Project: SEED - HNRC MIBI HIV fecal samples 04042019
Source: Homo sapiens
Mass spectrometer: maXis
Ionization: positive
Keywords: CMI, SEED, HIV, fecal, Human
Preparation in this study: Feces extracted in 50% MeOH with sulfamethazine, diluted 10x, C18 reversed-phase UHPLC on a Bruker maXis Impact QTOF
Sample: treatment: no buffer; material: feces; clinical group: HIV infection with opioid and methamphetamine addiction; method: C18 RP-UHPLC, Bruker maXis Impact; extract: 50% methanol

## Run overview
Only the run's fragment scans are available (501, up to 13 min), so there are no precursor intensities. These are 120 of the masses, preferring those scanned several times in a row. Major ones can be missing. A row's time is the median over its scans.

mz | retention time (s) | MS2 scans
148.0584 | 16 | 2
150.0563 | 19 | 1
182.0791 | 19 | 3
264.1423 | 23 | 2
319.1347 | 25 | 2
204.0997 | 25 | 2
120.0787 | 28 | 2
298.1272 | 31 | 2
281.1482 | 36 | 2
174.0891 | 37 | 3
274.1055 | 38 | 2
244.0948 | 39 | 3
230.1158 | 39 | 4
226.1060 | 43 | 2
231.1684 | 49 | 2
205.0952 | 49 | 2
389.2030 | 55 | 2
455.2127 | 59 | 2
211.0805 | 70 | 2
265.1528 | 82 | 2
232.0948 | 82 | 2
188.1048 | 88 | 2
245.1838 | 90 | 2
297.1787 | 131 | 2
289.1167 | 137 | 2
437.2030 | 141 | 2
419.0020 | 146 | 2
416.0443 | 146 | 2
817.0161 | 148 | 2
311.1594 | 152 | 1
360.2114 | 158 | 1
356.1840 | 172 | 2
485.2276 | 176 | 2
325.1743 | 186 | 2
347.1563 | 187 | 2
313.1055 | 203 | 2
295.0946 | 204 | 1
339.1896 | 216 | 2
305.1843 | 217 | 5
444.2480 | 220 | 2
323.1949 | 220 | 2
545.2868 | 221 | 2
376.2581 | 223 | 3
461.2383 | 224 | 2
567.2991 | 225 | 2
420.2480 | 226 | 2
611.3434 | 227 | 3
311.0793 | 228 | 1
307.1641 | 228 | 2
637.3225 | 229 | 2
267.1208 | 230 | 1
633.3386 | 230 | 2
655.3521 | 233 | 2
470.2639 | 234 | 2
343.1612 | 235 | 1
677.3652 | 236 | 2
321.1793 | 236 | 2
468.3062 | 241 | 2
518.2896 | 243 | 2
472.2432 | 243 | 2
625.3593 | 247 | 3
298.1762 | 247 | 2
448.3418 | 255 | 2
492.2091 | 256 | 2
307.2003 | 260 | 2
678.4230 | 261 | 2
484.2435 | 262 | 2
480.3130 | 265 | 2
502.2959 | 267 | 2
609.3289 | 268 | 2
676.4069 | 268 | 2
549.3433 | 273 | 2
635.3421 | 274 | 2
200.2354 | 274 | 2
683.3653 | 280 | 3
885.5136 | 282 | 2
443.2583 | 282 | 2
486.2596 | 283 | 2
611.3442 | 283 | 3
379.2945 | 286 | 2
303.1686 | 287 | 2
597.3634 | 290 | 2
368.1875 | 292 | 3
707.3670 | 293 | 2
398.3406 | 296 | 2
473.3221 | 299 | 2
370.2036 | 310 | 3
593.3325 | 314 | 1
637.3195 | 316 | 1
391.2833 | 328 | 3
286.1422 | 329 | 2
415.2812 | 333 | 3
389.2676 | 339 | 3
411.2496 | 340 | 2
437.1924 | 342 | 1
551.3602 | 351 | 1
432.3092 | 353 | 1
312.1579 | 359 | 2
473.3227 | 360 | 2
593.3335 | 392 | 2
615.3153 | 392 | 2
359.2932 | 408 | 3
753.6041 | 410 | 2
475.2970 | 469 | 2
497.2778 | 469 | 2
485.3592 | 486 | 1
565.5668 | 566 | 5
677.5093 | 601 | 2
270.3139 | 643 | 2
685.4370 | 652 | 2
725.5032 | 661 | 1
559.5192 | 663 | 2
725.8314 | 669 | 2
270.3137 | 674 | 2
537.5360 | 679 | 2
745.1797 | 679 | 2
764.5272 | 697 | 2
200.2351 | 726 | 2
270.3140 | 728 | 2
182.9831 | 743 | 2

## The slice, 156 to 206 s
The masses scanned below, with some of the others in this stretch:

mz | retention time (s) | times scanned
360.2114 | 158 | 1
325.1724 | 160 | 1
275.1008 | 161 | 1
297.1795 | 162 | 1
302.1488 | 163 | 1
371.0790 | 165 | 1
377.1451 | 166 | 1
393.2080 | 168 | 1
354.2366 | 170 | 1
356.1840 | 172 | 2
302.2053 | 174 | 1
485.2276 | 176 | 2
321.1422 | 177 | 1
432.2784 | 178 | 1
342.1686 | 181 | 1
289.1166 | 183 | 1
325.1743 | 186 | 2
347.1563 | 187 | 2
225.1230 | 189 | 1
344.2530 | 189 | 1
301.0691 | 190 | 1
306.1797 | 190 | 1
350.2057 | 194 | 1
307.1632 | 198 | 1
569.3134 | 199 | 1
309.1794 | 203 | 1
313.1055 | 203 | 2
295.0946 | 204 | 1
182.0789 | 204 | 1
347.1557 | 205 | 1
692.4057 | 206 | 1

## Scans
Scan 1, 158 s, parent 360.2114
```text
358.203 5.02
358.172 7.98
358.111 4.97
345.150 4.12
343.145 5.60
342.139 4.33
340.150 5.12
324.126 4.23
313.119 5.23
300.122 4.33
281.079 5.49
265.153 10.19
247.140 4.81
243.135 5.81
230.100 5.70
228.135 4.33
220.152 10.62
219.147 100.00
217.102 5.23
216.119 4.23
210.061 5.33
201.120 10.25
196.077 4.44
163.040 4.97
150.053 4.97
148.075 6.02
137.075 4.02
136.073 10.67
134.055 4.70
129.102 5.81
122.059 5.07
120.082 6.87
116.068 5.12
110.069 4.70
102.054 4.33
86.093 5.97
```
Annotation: Tentative composition C16H30N3O6+.
Structure candidates for C16H29N3O6 [M+H]+, most likely first:
  CC(=O)NC(CO)C(=O)NC(CC(C)C)C(=O)NC(C(=O)O)C(C)C: 0.16
  Ile-Glu-Val, CCC(C)C(N)C(=O)NC(CCC(=O)O)C(=O)NC(C(=O)O)C(C)C: 0.04
  Leu-Glu-Val, CC(C)CC(N)C(=O)NC(CCC(=O)O)C(=O)NC(C(=O)O)C(C)C: 0.03
  Ile-Asp-Ile, CCC(C)C(N)C(=O)NC(CC(=O)O)C(=O)NC(C(=O)O)C(C)CC: 0.03
  none of these: 0.74
Annotated peaks:
  m/z 102.054 C4H8NO2+
  m/z 116.068 C5H10NO2+
  m/z 122.059 C7H8NO+
  m/z 134.055 C3H8N3O3+
  m/z 136.073 C8H10NO+
  m/z 148.075 C9H10NO+
  m/z 150.053 C8H8NO2+
  m/z 201.120 C9H17N2O3+ loss of C7H13NO3
  m/z 219.147 C13H19N2O+
  m/z 228.135 C15H18NO+
  m/z 230.100 C10H16NO5+ loss of C6H14N2O
  m/z 247.140 C14H19N2O2+
  m/z 265.153 C14H21N2O3+

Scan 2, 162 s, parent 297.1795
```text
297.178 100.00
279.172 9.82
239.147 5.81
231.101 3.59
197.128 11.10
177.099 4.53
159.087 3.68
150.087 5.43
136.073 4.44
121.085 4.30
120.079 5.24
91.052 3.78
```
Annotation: Tentative composition C15H25N2O4+. A better scan would help confirm this.

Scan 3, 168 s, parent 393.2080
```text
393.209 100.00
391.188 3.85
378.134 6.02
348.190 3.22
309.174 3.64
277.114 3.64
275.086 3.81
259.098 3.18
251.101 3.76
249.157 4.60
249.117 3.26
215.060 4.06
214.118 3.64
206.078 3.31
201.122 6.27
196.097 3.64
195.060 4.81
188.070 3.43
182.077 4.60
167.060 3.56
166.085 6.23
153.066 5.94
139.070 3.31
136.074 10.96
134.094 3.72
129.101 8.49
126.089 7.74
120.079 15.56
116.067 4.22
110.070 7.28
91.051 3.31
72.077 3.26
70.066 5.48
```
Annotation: Small ions: 120.079 C8H10N+, 110.070 C5H8N3+. Commonly read as 120.079 (phenylalanine immonium), 110.070 (histidine immonium), though other structures fit.

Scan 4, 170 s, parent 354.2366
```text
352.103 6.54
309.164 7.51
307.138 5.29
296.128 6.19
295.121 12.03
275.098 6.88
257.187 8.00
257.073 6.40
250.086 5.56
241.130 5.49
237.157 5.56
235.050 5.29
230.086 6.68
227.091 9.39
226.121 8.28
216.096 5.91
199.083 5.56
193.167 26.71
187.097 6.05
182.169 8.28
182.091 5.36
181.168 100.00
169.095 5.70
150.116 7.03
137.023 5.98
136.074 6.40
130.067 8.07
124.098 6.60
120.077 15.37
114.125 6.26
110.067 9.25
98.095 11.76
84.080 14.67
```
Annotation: Small ions: 98.095 C6H12N+, 84.080 C5H10N+. Candidate ion formulas, none certain: C18H32N3O4+, score 0.21.

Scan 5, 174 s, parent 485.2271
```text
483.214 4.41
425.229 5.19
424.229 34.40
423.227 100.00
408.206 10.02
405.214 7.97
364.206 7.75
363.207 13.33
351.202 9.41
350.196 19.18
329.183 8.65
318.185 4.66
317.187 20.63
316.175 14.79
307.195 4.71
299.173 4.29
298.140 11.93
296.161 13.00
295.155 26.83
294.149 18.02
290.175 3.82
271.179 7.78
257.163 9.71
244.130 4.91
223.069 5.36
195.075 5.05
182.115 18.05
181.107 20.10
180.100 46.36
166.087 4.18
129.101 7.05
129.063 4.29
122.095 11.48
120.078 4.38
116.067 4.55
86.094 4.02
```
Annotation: Small ions: 129.101 C6H13N2O+, 122.095 C8H12N+.

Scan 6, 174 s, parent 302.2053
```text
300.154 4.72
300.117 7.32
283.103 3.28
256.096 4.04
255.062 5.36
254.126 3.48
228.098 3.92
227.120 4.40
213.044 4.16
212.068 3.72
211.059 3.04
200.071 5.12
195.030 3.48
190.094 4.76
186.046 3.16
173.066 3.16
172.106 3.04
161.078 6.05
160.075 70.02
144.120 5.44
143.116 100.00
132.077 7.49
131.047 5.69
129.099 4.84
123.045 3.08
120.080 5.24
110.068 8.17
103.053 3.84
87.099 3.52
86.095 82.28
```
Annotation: C14H28N3O4+; most likely C14H27N3O4 as [M+H]+. No structure assigned. A better scan would help confirm this.
Structure candidates for C14H27N3O4 [M+H]+, most likely first:
  Gly-Ile-Ile, CCC(C)C(NC(=O)C(NC(=O)CN)C(C)CC)C(=O)O: 0.25
  Gly-Leu-Ile, CCC(C)C(NC(=O)C(CC(C)C)NC(=O)CN)C(=O)O: 0.07
  Gly-Ile-Leu, CCC(C)C(NC(=O)CN)C(=O)NC(CC(C)C)C(=O)O: 0.04
  Ile-Gly-Ile, CCC(C)C(N)C(=O)NCC(=O)NC(C(=O)O)C(C)CC: 0.04
  CC(C)CC(N)C(=O)NCC(=O)NC(CC(C)C)C(=O)O: 0.03
  none of these: 0.57
Annotated peaks:
  m/z 86.095 C5H12N+
  m/z 120.080 C8H10N+
  m/z 131.047 C9H7O+
  m/z 143.116 C7H15N2O+ loss of C7H13NO3
  m/z 160.075 C10H10NO+

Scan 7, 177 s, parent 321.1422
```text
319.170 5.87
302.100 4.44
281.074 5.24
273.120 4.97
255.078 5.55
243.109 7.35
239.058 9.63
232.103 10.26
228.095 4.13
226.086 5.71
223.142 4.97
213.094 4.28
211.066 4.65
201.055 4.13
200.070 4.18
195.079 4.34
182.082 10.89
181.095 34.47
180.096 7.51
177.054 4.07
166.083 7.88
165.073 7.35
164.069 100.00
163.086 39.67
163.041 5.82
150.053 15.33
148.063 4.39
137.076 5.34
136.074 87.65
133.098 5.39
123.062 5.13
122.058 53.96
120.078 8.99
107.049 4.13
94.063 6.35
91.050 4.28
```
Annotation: Tentative composition C16H21N2O5+. The call may need more than this one scan.
Annotated peaks:
  m/z 91.050 C2H7N2O2+
  m/z 94.063 C6H8N+
  m/z 122.058 C7H8NO+ loss of C9H13NO4
  m/z 136.074 C8H10NO+ loss of C8H11NO4
  m/z 150.053 C8H8NO2+ loss of C8H13NO3
  m/z 164.069 C9H10NO2+ loss of C7H11NO3
  m/z 181.095 C9H13N2O2+ loss of C7H8O3
  m/z 182.082 C12H10N2+•
  m/z 195.079 C14H11O+
  m/z 223.142 C12H19N2O2+ loss of C4H2O3
  m/z 243.109 C14H15N2O2+ loss of C2H6O3
  m/z 273.120 C15H17N2O3+ loss of CH4O2

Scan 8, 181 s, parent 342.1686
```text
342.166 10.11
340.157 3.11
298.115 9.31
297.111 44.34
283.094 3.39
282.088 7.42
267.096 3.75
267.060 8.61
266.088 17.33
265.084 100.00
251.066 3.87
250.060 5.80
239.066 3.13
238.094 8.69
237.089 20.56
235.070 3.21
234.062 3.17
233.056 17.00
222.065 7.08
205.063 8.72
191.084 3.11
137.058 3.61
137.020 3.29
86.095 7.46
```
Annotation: C20H24NO4+; most likely C20H24NO4 as [M]+. No structure assigned. A better scan would help confirm this.
Annotated peaks:
  m/z 86.095 C5H12N+
  m/z 237.089 C16H13O2+ loss of C4H11NO2
  m/z 265.084 C17H13O3+
  m/z 342.166 C20H24NO4+ precursor

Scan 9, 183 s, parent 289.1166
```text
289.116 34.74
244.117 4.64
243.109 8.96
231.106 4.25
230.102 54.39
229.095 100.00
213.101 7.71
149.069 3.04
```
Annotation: C15H17N2O4+; most likely C15H16N2O4 as [M+H]+. No structure assigned.
Annotated peaks:
  m/z 213.101 C13H13N2O+ loss of C2H4O3
  m/z 229.095 C13H13N2O2+ loss of C2H4O2
  m/z 230.102 C13H14N2O2+•
  m/z 243.109 C14H15N2O2+ loss of CH2O2
  m/z 289.116 C15H17N2O4+ precursor

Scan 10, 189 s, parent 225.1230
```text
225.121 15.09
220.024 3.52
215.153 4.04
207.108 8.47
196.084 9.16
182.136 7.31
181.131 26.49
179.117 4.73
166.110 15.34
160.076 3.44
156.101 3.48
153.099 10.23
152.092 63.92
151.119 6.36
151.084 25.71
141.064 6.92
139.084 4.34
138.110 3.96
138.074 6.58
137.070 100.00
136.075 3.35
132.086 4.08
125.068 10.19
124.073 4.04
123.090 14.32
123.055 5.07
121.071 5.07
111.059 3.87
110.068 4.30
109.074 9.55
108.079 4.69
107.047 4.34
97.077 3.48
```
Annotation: Tentative composition C11H17N2O3+. The call may need more than this one scan.
Annotated peaks:
  m/z 108.079 C7H10N+ loss of C4H7NO3
  m/z 123.090 C7H11N2+ loss of C4H6O3
  m/z 137.070 C7H9N2O+ loss of C4H8O2
  m/z 139.084 C7H11N2O+ loss of C4H6O2
  m/z 141.064 C6H9N2O2+ loss of C5H8O
  m/z 151.084 C8H11N2O+ loss of C3H6O2
  m/z 179.117 C10H15N2O+ loss of CH2O2
  m/z 181.131 C10H17N2O+ loss of CO2
  m/z 225.121 C11H17N2O3+ precursor

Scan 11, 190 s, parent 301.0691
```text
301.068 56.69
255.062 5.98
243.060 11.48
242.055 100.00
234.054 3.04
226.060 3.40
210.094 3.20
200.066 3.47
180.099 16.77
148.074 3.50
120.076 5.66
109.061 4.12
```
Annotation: Composition C16H13O6+; not identified further.
Annotated peaks:
  m/z 242.055 C14H10O4+•
  m/z 255.062 C15H11O4+ loss of CH2O2
  m/z 301.068 C16H13O6+ precursor

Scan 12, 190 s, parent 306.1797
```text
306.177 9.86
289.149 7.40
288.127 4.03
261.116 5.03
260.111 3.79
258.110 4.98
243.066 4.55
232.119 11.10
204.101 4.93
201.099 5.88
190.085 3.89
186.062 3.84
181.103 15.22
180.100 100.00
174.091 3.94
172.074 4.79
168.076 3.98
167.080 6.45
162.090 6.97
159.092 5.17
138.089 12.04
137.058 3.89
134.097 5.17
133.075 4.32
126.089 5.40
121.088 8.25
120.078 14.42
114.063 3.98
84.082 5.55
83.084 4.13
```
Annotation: C16H24N3O3+; most likely C16H23N3O3 as [M+H]+. No structure assigned.
Annotated peaks:
  m/z 83.084 C6H11+
  m/z 126.089 C7H12NO+ loss of C9H12N2O2
  m/z 133.075 C8H9N2+ loss of C8H15NO3
  m/z 162.090 C10H12NO+ loss of C6H12N2O2
  m/z 167.080 C8H11N2O2+ loss of C8H13NO
  m/z 172.074 C11H10NO+ loss of C5H14N2O2
  m/z 180.100 C10H14NO2+ loss of C6H10N2O
  m/z 201.099 C12H13N2O+ loss of C4H11NO2
  m/z 204.101 C12H14NO2+ loss of C4H10N2O
  m/z 232.119 C13H16N2O2+•
  m/z 306.177 C16H24N3O3+ precursor

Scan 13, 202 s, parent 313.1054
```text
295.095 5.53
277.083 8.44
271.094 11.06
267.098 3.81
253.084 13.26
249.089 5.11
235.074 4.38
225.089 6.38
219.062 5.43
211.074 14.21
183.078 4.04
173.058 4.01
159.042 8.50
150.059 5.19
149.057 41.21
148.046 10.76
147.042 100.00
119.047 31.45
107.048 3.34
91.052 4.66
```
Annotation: Composition C18H17O5+; not identified further.
Annotated peaks:
  m/z 119.047 C8H7O+ loss of C10H10O4
  m/z 147.042 C9H7O2+ loss of C9H10O3
  m/z 149.057 C9H9O2+ loss of C9H8O3
  m/z 159.042 C10H7O2+ loss of C8H10O3
  m/z 173.058 C11H9O2+ loss of C7H8O3
  m/z 183.078 C13H11O+ loss of C5H6O4
  m/z 211.074 C14H11O2+ loss of C4H6O3
  m/z 219.062 C12H11O4+ loss of C6H6O
  m/z 225.089 C15H13O2+ loss of C3H4O3
  m/z 235.074 C16H11O2+ loss of C2H6O3
  m/z 249.089 C17H13O2+ loss of CH2O2 + H2O
  m/z 253.084 C16H13O3+ loss of C2H4O2
  m/z 271.094 C16H15O4+ loss of C2H2O
  m/z 277.083 C18H13O3+ loss of 2 H2O
  m/z 295.095 C18H15O4+ loss of H2O

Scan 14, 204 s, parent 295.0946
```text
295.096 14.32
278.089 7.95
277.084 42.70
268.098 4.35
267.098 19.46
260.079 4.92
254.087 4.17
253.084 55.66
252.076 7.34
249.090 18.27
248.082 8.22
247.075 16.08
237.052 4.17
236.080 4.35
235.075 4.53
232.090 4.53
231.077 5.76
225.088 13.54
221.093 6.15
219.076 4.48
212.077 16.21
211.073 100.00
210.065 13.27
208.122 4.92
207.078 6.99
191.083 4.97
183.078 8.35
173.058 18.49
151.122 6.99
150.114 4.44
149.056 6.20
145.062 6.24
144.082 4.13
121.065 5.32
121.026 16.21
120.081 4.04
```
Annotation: Composition C18H15O4+; not identified further.
Annotated peaks:
  m/z 173.058 C11H9O2+ loss of C7H6O2
  m/z 183.078 C13H11O+ loss of C5H4O3
  m/z 191.083 C15H11+ loss of C3H4O4
  m/z 207.078 C15H11O+ loss of C3H4O3
  m/z 210.065 C14H10O2+•
  m/z 211.073 C14H11O2+ loss of C4H4O2
  m/z 221.093 C16H13O+ loss of C2H2O3
  m/z 225.088 C15H13O2+ loss of C3H2O2
  m/z 231.077 C17H11O+ loss of CH2O2 + H2O
  m/z 237.052 C15H9O3+ loss of C3H6O
  m/z 249.090 C17H13O2+ loss of CH2O2
  m/z 253.084 C16H13O3+ loss of C2H2O
  m/z 267.098 C17H15O3+ loss of CO
  m/z 277.084 C18H13O3+ loss of H2O
  m/z 295.096 C18H15O4+ precursor

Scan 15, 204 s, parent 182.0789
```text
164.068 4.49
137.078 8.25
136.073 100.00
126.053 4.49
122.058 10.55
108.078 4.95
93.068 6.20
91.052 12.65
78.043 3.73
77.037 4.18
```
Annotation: Mass differences fit CH2O2 to 136.073, C2H4O2 to 122.058. Small ions: 91.052 C7H7+.

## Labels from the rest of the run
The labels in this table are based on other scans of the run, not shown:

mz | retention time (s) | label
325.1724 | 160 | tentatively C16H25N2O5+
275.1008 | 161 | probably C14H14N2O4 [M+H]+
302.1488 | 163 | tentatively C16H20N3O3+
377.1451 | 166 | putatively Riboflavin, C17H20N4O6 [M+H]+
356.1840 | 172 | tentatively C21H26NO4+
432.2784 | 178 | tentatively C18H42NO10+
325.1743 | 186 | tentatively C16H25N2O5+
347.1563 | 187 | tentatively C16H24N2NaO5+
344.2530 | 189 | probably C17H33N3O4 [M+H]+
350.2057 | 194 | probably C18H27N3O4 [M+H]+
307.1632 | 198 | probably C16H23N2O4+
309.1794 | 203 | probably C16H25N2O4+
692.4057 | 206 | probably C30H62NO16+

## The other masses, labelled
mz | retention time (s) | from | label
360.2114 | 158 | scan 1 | tentatively C16H30N3O6+
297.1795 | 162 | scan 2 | tentatively C15H25N2O4+
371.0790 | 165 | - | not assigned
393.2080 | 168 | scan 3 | not assigned
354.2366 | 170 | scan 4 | not assigned
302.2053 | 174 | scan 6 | probably C14H27N3O4 [M+H]+
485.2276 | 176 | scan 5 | not assigned
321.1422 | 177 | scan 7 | tentatively C16H21N2O5+
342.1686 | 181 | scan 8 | probably C20H24NO4 [M]+
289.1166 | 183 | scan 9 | probably C15H16N2O4 [M+H]+
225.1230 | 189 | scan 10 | tentatively C11H17N2O3+
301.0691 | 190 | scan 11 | C16H13O6+
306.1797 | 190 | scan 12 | probably C16H23N3O3 [M+H]+
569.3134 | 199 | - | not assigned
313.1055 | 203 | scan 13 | C18H17O5+
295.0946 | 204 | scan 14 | C18H15O4+
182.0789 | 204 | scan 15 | not assigned
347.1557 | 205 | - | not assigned